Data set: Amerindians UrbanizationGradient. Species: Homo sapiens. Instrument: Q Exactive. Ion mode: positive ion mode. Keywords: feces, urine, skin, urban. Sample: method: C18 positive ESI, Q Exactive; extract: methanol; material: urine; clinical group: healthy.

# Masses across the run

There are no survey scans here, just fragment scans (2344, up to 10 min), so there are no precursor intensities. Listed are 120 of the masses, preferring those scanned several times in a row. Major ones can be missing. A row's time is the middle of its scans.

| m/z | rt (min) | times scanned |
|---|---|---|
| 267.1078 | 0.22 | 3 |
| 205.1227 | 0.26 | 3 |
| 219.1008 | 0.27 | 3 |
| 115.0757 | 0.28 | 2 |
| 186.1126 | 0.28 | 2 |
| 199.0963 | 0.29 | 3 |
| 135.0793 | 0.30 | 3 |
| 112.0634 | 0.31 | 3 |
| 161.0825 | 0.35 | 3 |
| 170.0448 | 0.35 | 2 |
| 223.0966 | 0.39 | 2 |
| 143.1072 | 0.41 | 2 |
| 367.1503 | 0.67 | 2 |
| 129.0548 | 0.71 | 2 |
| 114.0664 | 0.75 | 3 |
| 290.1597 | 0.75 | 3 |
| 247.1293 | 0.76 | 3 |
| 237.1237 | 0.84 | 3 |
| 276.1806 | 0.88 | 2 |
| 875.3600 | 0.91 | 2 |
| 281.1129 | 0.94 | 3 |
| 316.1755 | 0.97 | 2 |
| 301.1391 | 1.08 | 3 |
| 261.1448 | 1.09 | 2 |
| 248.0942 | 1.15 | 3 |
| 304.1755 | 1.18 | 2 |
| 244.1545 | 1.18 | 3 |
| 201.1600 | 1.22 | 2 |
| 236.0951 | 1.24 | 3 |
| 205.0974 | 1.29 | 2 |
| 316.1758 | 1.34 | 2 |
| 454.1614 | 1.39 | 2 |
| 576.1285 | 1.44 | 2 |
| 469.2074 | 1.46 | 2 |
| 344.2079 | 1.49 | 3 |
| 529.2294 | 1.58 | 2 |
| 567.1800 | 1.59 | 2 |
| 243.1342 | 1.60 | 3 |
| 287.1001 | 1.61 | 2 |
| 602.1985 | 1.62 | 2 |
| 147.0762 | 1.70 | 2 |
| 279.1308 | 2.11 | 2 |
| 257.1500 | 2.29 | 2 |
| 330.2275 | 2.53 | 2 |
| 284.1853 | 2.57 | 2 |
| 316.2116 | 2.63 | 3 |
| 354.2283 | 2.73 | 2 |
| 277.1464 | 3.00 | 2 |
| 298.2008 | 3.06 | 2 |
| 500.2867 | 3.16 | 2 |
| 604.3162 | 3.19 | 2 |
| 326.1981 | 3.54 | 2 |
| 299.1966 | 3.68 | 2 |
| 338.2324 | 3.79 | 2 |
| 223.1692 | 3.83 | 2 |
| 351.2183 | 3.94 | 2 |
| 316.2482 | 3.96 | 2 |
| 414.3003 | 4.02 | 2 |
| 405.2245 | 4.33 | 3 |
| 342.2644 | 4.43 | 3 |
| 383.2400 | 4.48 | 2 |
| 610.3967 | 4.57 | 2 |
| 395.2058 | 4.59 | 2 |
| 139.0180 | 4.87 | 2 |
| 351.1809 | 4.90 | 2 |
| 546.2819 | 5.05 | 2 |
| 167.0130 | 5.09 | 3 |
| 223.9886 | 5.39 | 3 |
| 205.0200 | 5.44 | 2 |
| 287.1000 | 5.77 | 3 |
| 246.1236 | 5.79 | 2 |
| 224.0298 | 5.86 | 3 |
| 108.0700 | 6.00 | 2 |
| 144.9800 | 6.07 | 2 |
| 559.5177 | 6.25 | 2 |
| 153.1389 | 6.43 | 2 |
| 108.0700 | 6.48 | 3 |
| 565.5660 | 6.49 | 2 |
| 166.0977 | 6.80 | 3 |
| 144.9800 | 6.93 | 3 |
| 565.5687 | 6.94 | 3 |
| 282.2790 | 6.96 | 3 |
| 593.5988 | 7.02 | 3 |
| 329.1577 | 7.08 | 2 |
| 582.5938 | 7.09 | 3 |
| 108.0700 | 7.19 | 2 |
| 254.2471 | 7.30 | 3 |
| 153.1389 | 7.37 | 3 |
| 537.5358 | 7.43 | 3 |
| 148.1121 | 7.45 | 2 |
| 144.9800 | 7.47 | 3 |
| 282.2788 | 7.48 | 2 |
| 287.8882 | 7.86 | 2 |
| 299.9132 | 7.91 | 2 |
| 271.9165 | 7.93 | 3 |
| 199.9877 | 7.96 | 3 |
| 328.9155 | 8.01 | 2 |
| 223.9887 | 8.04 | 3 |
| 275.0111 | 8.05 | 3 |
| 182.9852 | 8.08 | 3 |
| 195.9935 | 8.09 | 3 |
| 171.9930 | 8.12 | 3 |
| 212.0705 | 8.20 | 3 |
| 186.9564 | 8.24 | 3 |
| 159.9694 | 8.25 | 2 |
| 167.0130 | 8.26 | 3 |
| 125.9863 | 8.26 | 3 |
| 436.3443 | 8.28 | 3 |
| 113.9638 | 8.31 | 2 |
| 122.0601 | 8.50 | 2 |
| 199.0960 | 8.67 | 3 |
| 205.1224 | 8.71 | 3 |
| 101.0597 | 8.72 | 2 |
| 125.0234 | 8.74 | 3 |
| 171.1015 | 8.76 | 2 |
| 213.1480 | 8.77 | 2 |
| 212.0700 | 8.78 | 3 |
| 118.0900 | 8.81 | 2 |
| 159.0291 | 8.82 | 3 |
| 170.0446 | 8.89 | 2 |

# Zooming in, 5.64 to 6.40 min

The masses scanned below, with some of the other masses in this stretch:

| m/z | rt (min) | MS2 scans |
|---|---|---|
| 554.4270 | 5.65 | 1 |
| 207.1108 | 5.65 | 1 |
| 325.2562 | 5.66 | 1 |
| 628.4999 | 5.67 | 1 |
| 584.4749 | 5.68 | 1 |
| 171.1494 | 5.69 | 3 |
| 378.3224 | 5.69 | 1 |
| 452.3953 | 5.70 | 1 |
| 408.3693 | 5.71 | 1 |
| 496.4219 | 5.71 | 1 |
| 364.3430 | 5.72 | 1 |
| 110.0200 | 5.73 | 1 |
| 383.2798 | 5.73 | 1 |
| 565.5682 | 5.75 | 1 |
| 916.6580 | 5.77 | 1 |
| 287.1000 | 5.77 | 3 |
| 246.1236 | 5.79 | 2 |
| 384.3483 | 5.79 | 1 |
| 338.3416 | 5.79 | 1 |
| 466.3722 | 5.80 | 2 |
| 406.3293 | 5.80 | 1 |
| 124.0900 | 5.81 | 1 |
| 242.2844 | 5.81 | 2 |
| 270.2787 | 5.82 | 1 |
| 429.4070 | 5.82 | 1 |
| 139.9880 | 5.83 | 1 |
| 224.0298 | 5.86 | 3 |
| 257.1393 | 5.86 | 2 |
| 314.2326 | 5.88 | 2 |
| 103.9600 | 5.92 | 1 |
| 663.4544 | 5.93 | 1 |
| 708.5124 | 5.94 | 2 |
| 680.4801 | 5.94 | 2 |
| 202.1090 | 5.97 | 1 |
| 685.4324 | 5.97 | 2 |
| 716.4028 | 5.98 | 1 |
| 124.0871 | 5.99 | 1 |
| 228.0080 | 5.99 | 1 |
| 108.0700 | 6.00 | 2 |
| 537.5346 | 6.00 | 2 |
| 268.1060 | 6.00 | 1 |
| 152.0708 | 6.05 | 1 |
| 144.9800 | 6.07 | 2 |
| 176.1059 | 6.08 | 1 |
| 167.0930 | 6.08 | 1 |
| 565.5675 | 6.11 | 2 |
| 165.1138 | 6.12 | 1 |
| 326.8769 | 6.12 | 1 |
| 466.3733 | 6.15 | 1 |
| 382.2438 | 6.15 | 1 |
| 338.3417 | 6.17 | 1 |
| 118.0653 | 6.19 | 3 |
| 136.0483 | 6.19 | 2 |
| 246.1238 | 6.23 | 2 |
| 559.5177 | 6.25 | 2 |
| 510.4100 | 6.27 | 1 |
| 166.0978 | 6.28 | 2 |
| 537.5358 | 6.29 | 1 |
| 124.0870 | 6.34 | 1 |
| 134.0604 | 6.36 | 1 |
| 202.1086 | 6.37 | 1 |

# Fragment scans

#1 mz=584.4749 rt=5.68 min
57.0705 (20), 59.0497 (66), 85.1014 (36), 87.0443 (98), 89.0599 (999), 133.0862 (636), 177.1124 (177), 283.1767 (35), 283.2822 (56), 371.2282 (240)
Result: Tentatively CCCCCCCCCCCCCCOCCOCCOCCOCCOCCOCCOCCOCCO or a related isomer (C30H62O9, [M+NH4]+). Estimated probability 0.63.
Fragment ions:
  m/z 371.2282 C16H35O9+
  m/z 177.1124 C8H17O4+
  m/z 133.0862 C6H13O3+
  m/z 89.0599 C4H9O2+
  m/z 87.0443 C4H7O2+
  m/z 59.0497 C3H7O+

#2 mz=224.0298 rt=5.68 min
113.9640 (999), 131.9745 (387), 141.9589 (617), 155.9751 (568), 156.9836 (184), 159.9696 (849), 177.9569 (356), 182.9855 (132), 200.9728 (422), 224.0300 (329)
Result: Reads as inorganic or metal-containing ion. Estimated probability 0.80.

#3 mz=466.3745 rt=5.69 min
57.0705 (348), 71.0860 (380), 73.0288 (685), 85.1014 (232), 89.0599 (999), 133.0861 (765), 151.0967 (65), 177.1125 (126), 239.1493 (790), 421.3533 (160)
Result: C24H52NO7+; most likely C24H48O7 as [M+NH4]+. No structure assigned. Estimated probability 0.90.
Fragment ions:
  m/z 421.3533 C23H49O6+ loss of CH3NO
  m/z 239.1493 C10H23O6+
  m/z 151.0967 C6H15O4+
  m/z 85.1014 C6H13+
  m/z 73.0288 C3H5O2+
  m/z 71.0860 C5H11+
  m/z 57.0705 C4H9+
Candidates for C24H48O7 [M+NH4]+, with the chance of each:
  0.07 CCCCCCCCCCCCCC(=O)OCCOCCOCCOCCOCCO
  0.07 CCCCCCCCCCCCCOCCOCCOCCOCCOCCOC=O (in silico)
  0.04 CCCCCCCCCCCCOCCOCCOCCOCCOCCOC(C)=O
  0.82 something else

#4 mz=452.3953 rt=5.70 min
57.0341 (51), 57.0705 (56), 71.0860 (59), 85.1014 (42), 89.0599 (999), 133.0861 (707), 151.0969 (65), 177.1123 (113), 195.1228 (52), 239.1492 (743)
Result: Likely CCCCCCCCCCCCCCOCCOCCOCCOCCOCCO or a close isomer (C24H50O6, [M+NH4]+). Estimated probability 0.75.
Fragment ions:
  m/z 239.1492 C10H23O6+
  m/z 195.1228 C8H19O5+
  m/z 151.0969 C6H15O4+
  m/z 85.1014 C6H13+
  m/z 71.0860 C5H11+
  m/z 57.0705 C4H9+
  m/z 57.0341 C3H5O+

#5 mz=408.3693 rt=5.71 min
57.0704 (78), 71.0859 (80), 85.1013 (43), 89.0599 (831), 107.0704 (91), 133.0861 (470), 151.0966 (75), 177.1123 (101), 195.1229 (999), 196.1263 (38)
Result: Tentatively 2-[2-[2-(2-tetradecoxyethoxy)ethoxy]ethoxy]ethanol, CCCCCCCCCCCCCCOCCOCCOCCOCCO or a related isomer (C22H46O5, [M+NH4]+). Estimated probability 0.64.
Fragment ions:
  m/z 195.1229 C8H19O5+
  m/z 151.0966 C6H15O4+
  m/z 107.0704 C4H11O3+
  m/z 85.1013 C6H13+
  m/z 71.0859 C5H11+
  m/z 57.0704 C4H9+

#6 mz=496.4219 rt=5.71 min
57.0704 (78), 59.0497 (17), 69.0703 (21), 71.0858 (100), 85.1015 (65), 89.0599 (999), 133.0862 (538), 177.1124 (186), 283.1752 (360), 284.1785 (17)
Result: C26H58NO7+; most likely C26H54O7 as [M+NH4]+. No structure assigned. Estimated probability 0.90.
Fragment ions:
  m/z 283.1752 C12H27O7+
  m/z 85.1015 C6H13+
  m/z 71.0858 C5H11+
  m/z 57.0704 C4H9+

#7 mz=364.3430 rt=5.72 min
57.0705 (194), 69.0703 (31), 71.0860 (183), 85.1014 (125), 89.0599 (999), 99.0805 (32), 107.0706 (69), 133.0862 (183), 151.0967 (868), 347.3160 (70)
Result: Tentatively 2-[2-(2-tetradecoxyethoxy)ethoxy]ethanol, CCCCCCCCCCCCCCOCCOCCOCCO or a related isomer (C20H42O4, [M+NH4]+). Estimated probability 0.59.
Fragment ions:
  m/z 347.3160 C20H43O4+ loss of NH3
  m/z 151.0967 C6H15O4+
  m/z 107.0706 C4H11O3+
  m/z 85.1014 C6H13+
  m/z 71.0860 C5H11+
  m/z 57.0705 C4H9+

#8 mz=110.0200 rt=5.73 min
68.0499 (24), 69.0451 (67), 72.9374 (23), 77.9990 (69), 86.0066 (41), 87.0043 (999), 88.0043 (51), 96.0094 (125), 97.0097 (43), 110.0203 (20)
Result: Reads as inorganic or metal-containing ion. This scan alone may not settle the call. Estimated probability 0.90.

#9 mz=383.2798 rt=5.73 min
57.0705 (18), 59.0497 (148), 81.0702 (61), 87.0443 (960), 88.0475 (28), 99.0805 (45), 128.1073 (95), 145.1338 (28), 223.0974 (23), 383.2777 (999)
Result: Tentative composition C22H39O5+. Another ion of the same compound would help confirm this. Estimated probability 0.65.
Fragment ions:
  m/z 383.2777 C22H39O5+ precursor
  m/z 99.0805 C6H11O+
  m/z 87.0443 C4H7O2+
  m/z 81.0702 C6H9+
  m/z 59.0497 C3H7O+

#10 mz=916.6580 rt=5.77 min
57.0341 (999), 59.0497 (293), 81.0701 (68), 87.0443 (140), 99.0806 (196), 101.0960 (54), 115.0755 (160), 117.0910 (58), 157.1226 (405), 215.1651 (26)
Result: Tentatively CCCCCCCCC=CCCCCCCCC(=O)OCCOCCOCCOCCOCCOCCOCCOCCOCCOCCOCCOCCOCCOCCO or a related isomer (C46H90O16, [M+NH4]+). This scan alone may not settle the call. Estimated probability 0.68.
Fragment ions:
  m/z 157.1226 C9H17O2+
  m/z 117.0910 C6H13O2+
  m/z 115.0755 C6H11O2+
  m/z 101.0960 C6H13O+
  m/z 99.0806 C6H11O+
  m/z 87.0443 C4H7O2+
  m/z 81.0701 C6H9+
  m/z 59.0497 C3H7O+
  m/z 57.0341 C3H5O+

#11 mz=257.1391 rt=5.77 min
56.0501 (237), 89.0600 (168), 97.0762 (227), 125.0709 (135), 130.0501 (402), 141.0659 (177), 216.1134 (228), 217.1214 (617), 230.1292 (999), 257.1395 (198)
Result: Tentative composition C13H21O5+. The call may need more than this one scan. Some main peaks are unassigned, so the spectrum may be mixed.

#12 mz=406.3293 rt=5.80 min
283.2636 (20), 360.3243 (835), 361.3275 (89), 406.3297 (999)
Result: Ion formula C23H45NNaO3+; adduct and structure open. Estimated probability 0.92.
Fragment ions:
  m/z 406.3297 C23H45NNaO3+ precursor
  m/z 360.3243 C22H43NNaO+ loss of CH2O2
Candidates for C23H45NO3 [M+Na]+, with the chance of each:
  0.26 Serinolamide A, CCCCCCCCCCCCCC=CCCC(=O)N(C)C(CO)COC
  0.04 11-(dodecanoylamino)undecanoic acid, CCCCCCCCCCCC(=O)NCCCCCCCCCCC(=O)O
  0.70 something else

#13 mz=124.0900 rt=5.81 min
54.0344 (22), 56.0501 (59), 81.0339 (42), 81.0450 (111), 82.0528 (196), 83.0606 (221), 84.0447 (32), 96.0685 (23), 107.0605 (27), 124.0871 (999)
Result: Fragments with one fitting formula: 81.0339 C5H5O+. No formula scored well. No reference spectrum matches.

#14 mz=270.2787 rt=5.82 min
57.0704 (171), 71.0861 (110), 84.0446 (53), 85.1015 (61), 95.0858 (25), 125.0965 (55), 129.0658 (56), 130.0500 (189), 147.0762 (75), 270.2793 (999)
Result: C17H36NO+; most likely C17H35NO as [M+H]+. No structure assigned. Estimated probability 0.77.
Fragment ions:
  m/z 270.2793 C17H36NO+ precursor
  m/z 125.0965 C8H13O+
  m/z 95.0858 C7H11+
  m/z 85.1015 C6H13+
  m/z 71.0861 C5H11+
  m/z 57.0704 C4H9+

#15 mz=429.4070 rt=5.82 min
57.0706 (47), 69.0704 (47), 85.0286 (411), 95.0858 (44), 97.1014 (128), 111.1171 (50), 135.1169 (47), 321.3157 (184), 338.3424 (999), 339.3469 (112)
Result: Tentative composition C25H53N2O3+. This scan alone may not settle the call. Estimated probability 0.81.
Fragment ions:
  m/z 338.3424 C22H44NO+ loss of C3H9NO2
  m/z 321.3157 C22H41O+
  m/z 135.1169 C10H15+
  m/z 111.1171 C8H15+
  m/z 97.1014 C7H13+
  m/z 95.0858 C7H11+
  m/z 85.0286 C4H5O2+
  m/z 69.0704 C5H9+
  m/z 57.0706 C4H9+

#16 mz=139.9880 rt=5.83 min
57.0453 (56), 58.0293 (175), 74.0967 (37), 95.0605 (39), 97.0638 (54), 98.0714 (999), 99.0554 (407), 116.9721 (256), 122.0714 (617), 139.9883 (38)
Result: No formula scored well. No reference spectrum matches.

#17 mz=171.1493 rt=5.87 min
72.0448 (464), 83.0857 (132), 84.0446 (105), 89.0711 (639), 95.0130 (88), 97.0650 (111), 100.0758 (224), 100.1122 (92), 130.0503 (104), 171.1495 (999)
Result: Tentatively 3-Cyclohexyl-1,1-dimethylurea, CN(C)C(=O)NC1CCCCC1 or a related isomer (C9H18N2O, [M+H]+). Estimated probability 0.58.
Fragment ions:
  m/z 171.1495 C9H19N2O+ precursor
  m/z 100.1122 C6H14N+ loss of C3H5NO
  m/z 100.0758 C5H10NO+ loss of C4H9N
  m/z 97.0650 C6H9O+ loss of C3H10N2
  m/z 89.0711 C3H9N2O+ loss of C6H10
  m/z 84.0446 C4H6NO+ loss of C5H13N
  m/z 83.0857 C6H11+ loss of C3H8N2O
  m/z 72.0448 C3H6NO+ loss of C6H13N
Candidates for C9H18N2O [M+H]+, with the chance of each:
  0.45 3-Cyclohexyl-1,1-dimethylurea, CN(C)C(=O)NC1CCCCC1
  0.55 something else

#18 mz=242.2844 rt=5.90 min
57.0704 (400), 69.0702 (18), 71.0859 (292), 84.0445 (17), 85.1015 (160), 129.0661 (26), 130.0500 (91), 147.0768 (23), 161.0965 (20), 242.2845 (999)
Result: Ion formula C16H36N+; adduct and structure open. This scan alone may not settle the call. Estimated probability 0.98.
Fragment ions:
  m/z 242.2845 C16H36N+ precursor
  m/z 85.1015 C6H13+
  m/z 71.0859 C5H11+
  m/z 69.0702 C5H9+
  m/z 57.0704 C4H9+

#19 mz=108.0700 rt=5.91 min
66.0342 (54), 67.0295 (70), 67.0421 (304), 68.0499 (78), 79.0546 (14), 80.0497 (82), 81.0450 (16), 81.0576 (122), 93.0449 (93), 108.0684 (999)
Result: Fragments with one fitting formula: 93.0449 C5H5N2+, 81.0450 C4H5N2+, 80.0497 C5H6N+, 68.0499 C4H6N+, 67.0295 C3H3N2+, 66.0342 C4H4N+. No formula scored well. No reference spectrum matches.

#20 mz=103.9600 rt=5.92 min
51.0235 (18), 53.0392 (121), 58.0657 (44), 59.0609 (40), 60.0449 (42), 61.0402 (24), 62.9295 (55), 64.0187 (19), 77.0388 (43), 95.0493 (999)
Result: No formula scored well. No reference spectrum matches.

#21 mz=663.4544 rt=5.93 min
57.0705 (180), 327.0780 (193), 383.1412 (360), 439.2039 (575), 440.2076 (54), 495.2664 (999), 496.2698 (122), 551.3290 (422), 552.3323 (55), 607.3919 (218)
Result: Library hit: Tris(2,4-di-tert-butylphenyl)phosphate; C42H63O4P; [M+H]+; CC(C)(C)c1ccc(OP(=O)(Oc2ccc(C(C)(C)C)cc2C(C)(C)C)Oc2ccc(C(C)(C)C)cc2C(C)(C)C)c(C(C)(C)C)c1.
Fragment ions:
  m/z 607.3919 C38H56O4P+ loss of C4H8
  m/z 551.3290 C34H48O4P+
  m/z 495.2664 C30H40O4P+
  m/z 439.2039 C26H32O4P+
  m/z 383.1412 C22H24O4P+
  m/z 327.0780 C18H16O4P+

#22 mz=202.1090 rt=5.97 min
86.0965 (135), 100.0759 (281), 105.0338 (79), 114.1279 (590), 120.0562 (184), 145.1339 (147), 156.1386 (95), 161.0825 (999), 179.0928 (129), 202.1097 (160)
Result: Ion formula C10H12N5+; adduct and structure open.

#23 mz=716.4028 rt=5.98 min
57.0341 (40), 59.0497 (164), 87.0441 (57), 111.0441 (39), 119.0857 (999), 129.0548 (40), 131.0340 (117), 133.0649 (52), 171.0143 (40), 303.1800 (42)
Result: Fragments with one fitting formula: 119.0857 C9H11+, 87.0441 C4H7O2+, 59.0497 C3H7O+. Ranked ion formulas (unconfirmed): C39H58NO11+ 0.17; C36H62NO11S+ 0.10. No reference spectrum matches.

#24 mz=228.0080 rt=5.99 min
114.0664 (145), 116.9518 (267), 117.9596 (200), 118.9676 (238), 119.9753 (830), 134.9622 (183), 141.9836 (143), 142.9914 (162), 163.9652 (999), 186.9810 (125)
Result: Reads as inorganic or metal-containing ion. Estimated probability 0.80.

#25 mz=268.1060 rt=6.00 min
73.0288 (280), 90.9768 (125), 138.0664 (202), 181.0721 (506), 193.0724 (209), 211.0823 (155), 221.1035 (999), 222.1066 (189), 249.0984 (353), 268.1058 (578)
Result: Fragments with one fitting formula: 138.0664 C6H8N3O+, 73.0288 C3H5O2+. No formula scored well. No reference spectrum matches.

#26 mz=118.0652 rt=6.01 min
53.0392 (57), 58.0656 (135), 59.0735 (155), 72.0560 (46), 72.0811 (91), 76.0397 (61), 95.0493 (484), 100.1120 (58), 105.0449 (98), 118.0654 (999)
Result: Ion formula C8H8N+; adduct and structure open.

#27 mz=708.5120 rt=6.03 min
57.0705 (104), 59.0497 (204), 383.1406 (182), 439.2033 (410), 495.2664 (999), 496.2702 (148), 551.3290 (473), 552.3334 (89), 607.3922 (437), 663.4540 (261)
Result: Precursor loses C2H7N to 663.4540. Fragments with one fitting formula: 59.0497 C3H7O+, 57.0705 C4H9+. No formula scored well. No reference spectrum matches.

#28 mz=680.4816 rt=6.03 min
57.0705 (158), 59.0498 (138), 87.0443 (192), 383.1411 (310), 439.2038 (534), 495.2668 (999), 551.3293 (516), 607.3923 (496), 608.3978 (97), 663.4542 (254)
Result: Appears at about the same time as scan 21, and together they fit one molecule, C42H63O4P, as [M+H]+ there and [M+NH4]+ here. [M+NH4]+ of C42H63O4P, probably Tris(2,4-di-tert-butylphenyl)phosphate, CC(C)(C)c1ccc(OP(=O)(Oc2ccc(C(C)(C)C)cc2C(C)(C)C)Oc2ccc(C(C)(C)C)cc2C(C)(C)C)c(C(C)(C)C)c1. Estimated probability 0.85.
Fragment ions:
  m/z 663.4542 C42H64O4P+ loss of NH3
  m/z 607.3923 C38H56O4P+ loss of C4H11N
  m/z 551.3293 C34H48O4P+
  m/z 495.2668 C30H40O4P+
  m/z 439.2038 C26H32O4P+
  m/z 383.1411 C22H24O4P+
  m/z 59.0498 C3H7O+
  m/z 57.0705 C4H9+ from *C(C)(C)C
Candidates for C42H63O4P [M+NH4]+, with the chance of each:
  0.85 Tris(2,4-di-tert-butylphenyl)phosphate, CC(C)(C)c1ccc(OP(=O)(Oc2ccc(C(C)(C)C)cc2C(C)(C)C)Oc2ccc(C(C)(C)C)cc2C(C)(C)C)c(C(C)(C)C)c1
  0.15 something else

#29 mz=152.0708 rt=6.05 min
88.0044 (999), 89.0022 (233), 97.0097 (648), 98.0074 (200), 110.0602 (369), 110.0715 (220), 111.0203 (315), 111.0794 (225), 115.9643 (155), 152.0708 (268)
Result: C8H10NO2+; most likely C8H9NO2 as [M+H]+. No structure assigned. Some main peaks are unassigned, so the spectrum may be mixed.

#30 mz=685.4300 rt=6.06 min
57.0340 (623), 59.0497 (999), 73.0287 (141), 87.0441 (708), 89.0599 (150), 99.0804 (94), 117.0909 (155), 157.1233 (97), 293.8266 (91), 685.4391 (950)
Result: Fragments with one fitting formula: 157.1233 C9H17O2+, 89.0599 C4H9O2+, 87.0441 C4H7O2+, 73.0287 C3H5O2+, 59.0497 C3H7O+, 57.0340 C3H5O+. No formula scored well. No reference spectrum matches.

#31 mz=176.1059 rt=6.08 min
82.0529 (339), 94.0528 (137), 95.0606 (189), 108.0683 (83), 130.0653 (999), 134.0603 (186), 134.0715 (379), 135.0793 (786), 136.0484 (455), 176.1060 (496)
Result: Precursor loses C3H6 to 134.0603, C2H6O to 130.0653. Fragments with one fitting formula: 134.0715 C7H8N3+, 130.0653 C9H8N+. Commonly read as 130.0653 (indole methylene), though other structures fit. No formula scored well. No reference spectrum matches.

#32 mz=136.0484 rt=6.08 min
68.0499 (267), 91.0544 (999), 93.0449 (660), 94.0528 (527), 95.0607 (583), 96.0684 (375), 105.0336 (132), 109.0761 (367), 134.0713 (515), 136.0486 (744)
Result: Ion formula C4H7N3NaO+; adduct and structure open. Another ion of the same compound would help confirm this.

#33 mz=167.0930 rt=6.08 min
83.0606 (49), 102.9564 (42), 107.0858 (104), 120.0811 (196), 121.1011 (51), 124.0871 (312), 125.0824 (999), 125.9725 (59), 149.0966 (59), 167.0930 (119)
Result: Tentative composition C7H11N4O+. Estimated probability 0.82.
Fragment ions:
  m/z 167.0930 C7H11N4O+ precursor
  m/z 125.0824 C5H9N4+ loss of C2H2O
  m/z 124.0871 C6H10N3+ loss of HNCO
  m/z 83.0606 C4H7N2+ loss of C3H4N2O
Candidates for C7H10N4O [M+H]+, with the chance of each:
  0.13 CC(=O)Nc1nc(C)nc(C)n1 (in silico)
  0.03 CC(=O)Nc1ncc(C)c(N)n1 (in silico)
  0.84 something else

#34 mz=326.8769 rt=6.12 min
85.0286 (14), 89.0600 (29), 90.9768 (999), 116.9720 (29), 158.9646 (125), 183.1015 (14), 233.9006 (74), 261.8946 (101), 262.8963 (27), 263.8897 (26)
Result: Reads as inorganic or metal-containing ion. Estimated probability 0.80.

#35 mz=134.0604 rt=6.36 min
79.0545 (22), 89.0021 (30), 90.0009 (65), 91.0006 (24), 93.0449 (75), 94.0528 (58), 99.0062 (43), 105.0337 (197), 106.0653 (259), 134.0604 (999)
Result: C8H8NO+; most likely C8H7NO as [M+H]+. No structure assigned. Estimated probability 0.72.
Fragment ions:
  m/z 134.0604 C8H8NO+ precursor
  m/z 106.0653 C7H8N+ loss of CO
  m/z 105.0337 C7H5O+ loss of CH3N
  m/z 79.0545 C6H7+ loss of C2HNO
Candidates for C8H7NO [M+H]+, with the chance of each:
  0.31 2-Oxindole, O=C1Cc2ccccc2N1
  0.10 Isoindolin-1-one, OC1=NCc2ccccc21
  0.09 3-hydroxyindole, Oc1c[nH]c2ccccc12
  0.50 something else

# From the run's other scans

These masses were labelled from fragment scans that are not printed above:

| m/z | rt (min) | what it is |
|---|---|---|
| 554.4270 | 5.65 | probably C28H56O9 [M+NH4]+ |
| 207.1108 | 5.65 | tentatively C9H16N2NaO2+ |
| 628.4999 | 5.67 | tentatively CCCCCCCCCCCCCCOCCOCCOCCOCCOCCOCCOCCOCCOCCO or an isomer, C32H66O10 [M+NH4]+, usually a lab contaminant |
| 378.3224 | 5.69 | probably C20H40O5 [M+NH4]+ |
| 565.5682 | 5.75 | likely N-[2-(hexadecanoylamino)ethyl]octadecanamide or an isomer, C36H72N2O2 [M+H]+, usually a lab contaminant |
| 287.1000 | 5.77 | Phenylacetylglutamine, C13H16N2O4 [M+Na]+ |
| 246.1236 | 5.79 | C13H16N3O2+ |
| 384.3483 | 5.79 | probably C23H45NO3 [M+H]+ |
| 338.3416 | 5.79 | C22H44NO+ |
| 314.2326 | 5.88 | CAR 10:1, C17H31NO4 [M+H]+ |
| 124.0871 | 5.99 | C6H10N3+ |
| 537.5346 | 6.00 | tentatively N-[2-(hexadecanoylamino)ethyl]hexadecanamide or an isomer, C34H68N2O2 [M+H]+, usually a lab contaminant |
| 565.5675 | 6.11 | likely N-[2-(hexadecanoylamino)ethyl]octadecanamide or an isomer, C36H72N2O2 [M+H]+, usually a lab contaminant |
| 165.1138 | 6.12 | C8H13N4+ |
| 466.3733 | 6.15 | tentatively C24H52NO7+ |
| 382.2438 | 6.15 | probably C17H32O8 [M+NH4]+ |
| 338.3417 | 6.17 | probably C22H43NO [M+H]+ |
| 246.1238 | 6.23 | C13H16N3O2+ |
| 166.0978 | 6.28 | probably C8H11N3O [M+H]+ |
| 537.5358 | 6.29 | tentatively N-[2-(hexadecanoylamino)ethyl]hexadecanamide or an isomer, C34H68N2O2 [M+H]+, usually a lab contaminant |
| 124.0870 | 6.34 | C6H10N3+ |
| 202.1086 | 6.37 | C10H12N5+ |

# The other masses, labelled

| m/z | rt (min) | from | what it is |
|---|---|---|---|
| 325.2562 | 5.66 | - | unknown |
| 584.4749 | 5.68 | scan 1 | tentatively CCCCCCCCCCCCCCOCCOCCOCCOCCOCCOCCOCCOCCO or an isomer, C30H62O9 [M+NH4]+, usually a lab contaminant |
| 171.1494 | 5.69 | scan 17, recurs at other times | tentatively 3-Cyclohexyl-1,1-dimethylurea or an isomer, C9H18N2O [M+H]+ (perhaps background, or a peak's tail) |
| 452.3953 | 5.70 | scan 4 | likely CCCCCCCCCCCCCCOCCOCCOCCOCCOCCO or an isomer, C24H50O6 [M+NH4]+, usually a lab contaminant |
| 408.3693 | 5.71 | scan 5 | tentatively 2-[2-[2-(2-tetradecoxyethoxy)ethoxy]ethoxy]ethanol or an isomer, C22H46O5 [M+NH4]+, usually a lab contaminant |
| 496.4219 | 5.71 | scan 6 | probably C26H54O7 [M+NH4]+ |
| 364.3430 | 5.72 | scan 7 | tentatively 2-[2-(2-tetradecoxyethoxy)ethoxy]ethanol or an isomer, C20H42O4 [M+NH4]+, usually a lab contaminant |
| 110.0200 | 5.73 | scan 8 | probably an inorganic or metal-containing ion |
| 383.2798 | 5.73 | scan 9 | tentatively C22H39O5+ |
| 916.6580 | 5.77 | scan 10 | tentatively CCCCCCCCC=CCCCCCCCC(=O)OCCOCCOCCOCCOCCOCCOCCOCCOCCOCCOCCOCCOCCOCCO or an isomer, C46H90O16 [M+NH4]+, usually a lab contaminant |
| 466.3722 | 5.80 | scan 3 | probably C24H48O7 [M+NH4]+ |
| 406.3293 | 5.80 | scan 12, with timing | probably [M+Na]+ of the molecule that gives 384.3483 (C23H45NO3) |
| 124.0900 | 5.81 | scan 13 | unknown |
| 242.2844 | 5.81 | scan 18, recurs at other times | probably C16H36N+ (perhaps background, or a peak's tail) |
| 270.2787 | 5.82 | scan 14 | probably C17H35NO [M+H]+ |
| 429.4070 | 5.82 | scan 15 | tentatively C25H53N2O3+ |
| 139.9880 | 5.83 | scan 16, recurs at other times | unknown (perhaps background, or a peak's tail) |
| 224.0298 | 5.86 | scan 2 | probably an inorganic or metal-containing ion |
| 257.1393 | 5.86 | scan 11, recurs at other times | tentatively C13H21O5+ (the spectrum may be mixed) (perhaps background, or a peak's tail) |
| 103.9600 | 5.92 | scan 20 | unknown |
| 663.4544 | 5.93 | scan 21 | putatively Tris(2,4-di-tert-butylphenyl)phosphate, C42H63O4P [M+H]+, usually a lab contaminant |
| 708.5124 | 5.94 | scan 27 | unknown |
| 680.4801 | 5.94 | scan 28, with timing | probably [M+NH4]+ of the molecule that gives 663.4544 (putatively Tris(2,4-di-tert-butylphenyl)phosphate), usually a lab contaminant |
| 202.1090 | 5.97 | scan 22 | probably C10H12N5+ |
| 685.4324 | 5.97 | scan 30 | unknown |
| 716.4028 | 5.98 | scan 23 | unknown |
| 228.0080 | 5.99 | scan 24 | probably an inorganic or metal-containing ion |
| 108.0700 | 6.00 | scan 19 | unknown |
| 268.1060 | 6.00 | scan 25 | unknown |
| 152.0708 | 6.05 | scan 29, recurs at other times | probably C8H9NO2 [M+H]+ (the spectrum may be mixed) (perhaps background, or a peak's tail) |
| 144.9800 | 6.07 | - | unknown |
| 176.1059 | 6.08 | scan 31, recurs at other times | unknown (perhaps background, or a peak's tail) |
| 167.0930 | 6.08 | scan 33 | tentatively C7H11N4O+ |
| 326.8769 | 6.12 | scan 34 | probably an inorganic or metal-containing ion |
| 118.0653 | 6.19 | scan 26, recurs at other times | probably C8H8N+ (perhaps background, or a peak's tail) |
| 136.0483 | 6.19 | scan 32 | probably C4H7N3NaO+ |
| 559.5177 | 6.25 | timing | probably [M+Na]+ of the molecule that gives 537.5358 (tentatively N-[2-(hexadecanoylamino)ethyl]hexadecanamide or an isomer), usually a lab contaminant |
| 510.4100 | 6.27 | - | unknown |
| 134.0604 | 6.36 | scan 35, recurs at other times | probably C8H7NO [M+H]+ (perhaps background, or a peak's tail) |

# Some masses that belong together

- At 5.79 min, 2 masses probably come from one molecule, C23H45NO3: 384.3483 [M+H]+ and 406.3293 [M+Na]+.
- At 5.93 min, 2 masses probably come from one molecule, putatively Tris(2,4-di-tert-butylphenyl)phosphate (C42H63O4P), usually a lab contaminant: 663.4544 [M+H]+ and 680.4801 [M+NH4]+.
- At 6.29 min, 2 masses probably come from one molecule, tentatively N-[2-(hexadecanoylamino)ethyl]hexadecanamide or an isomer (C34H68N2O2), usually a lab contaminant: 537.5358 [M+H]+ and 559.5177 [M+Na]+.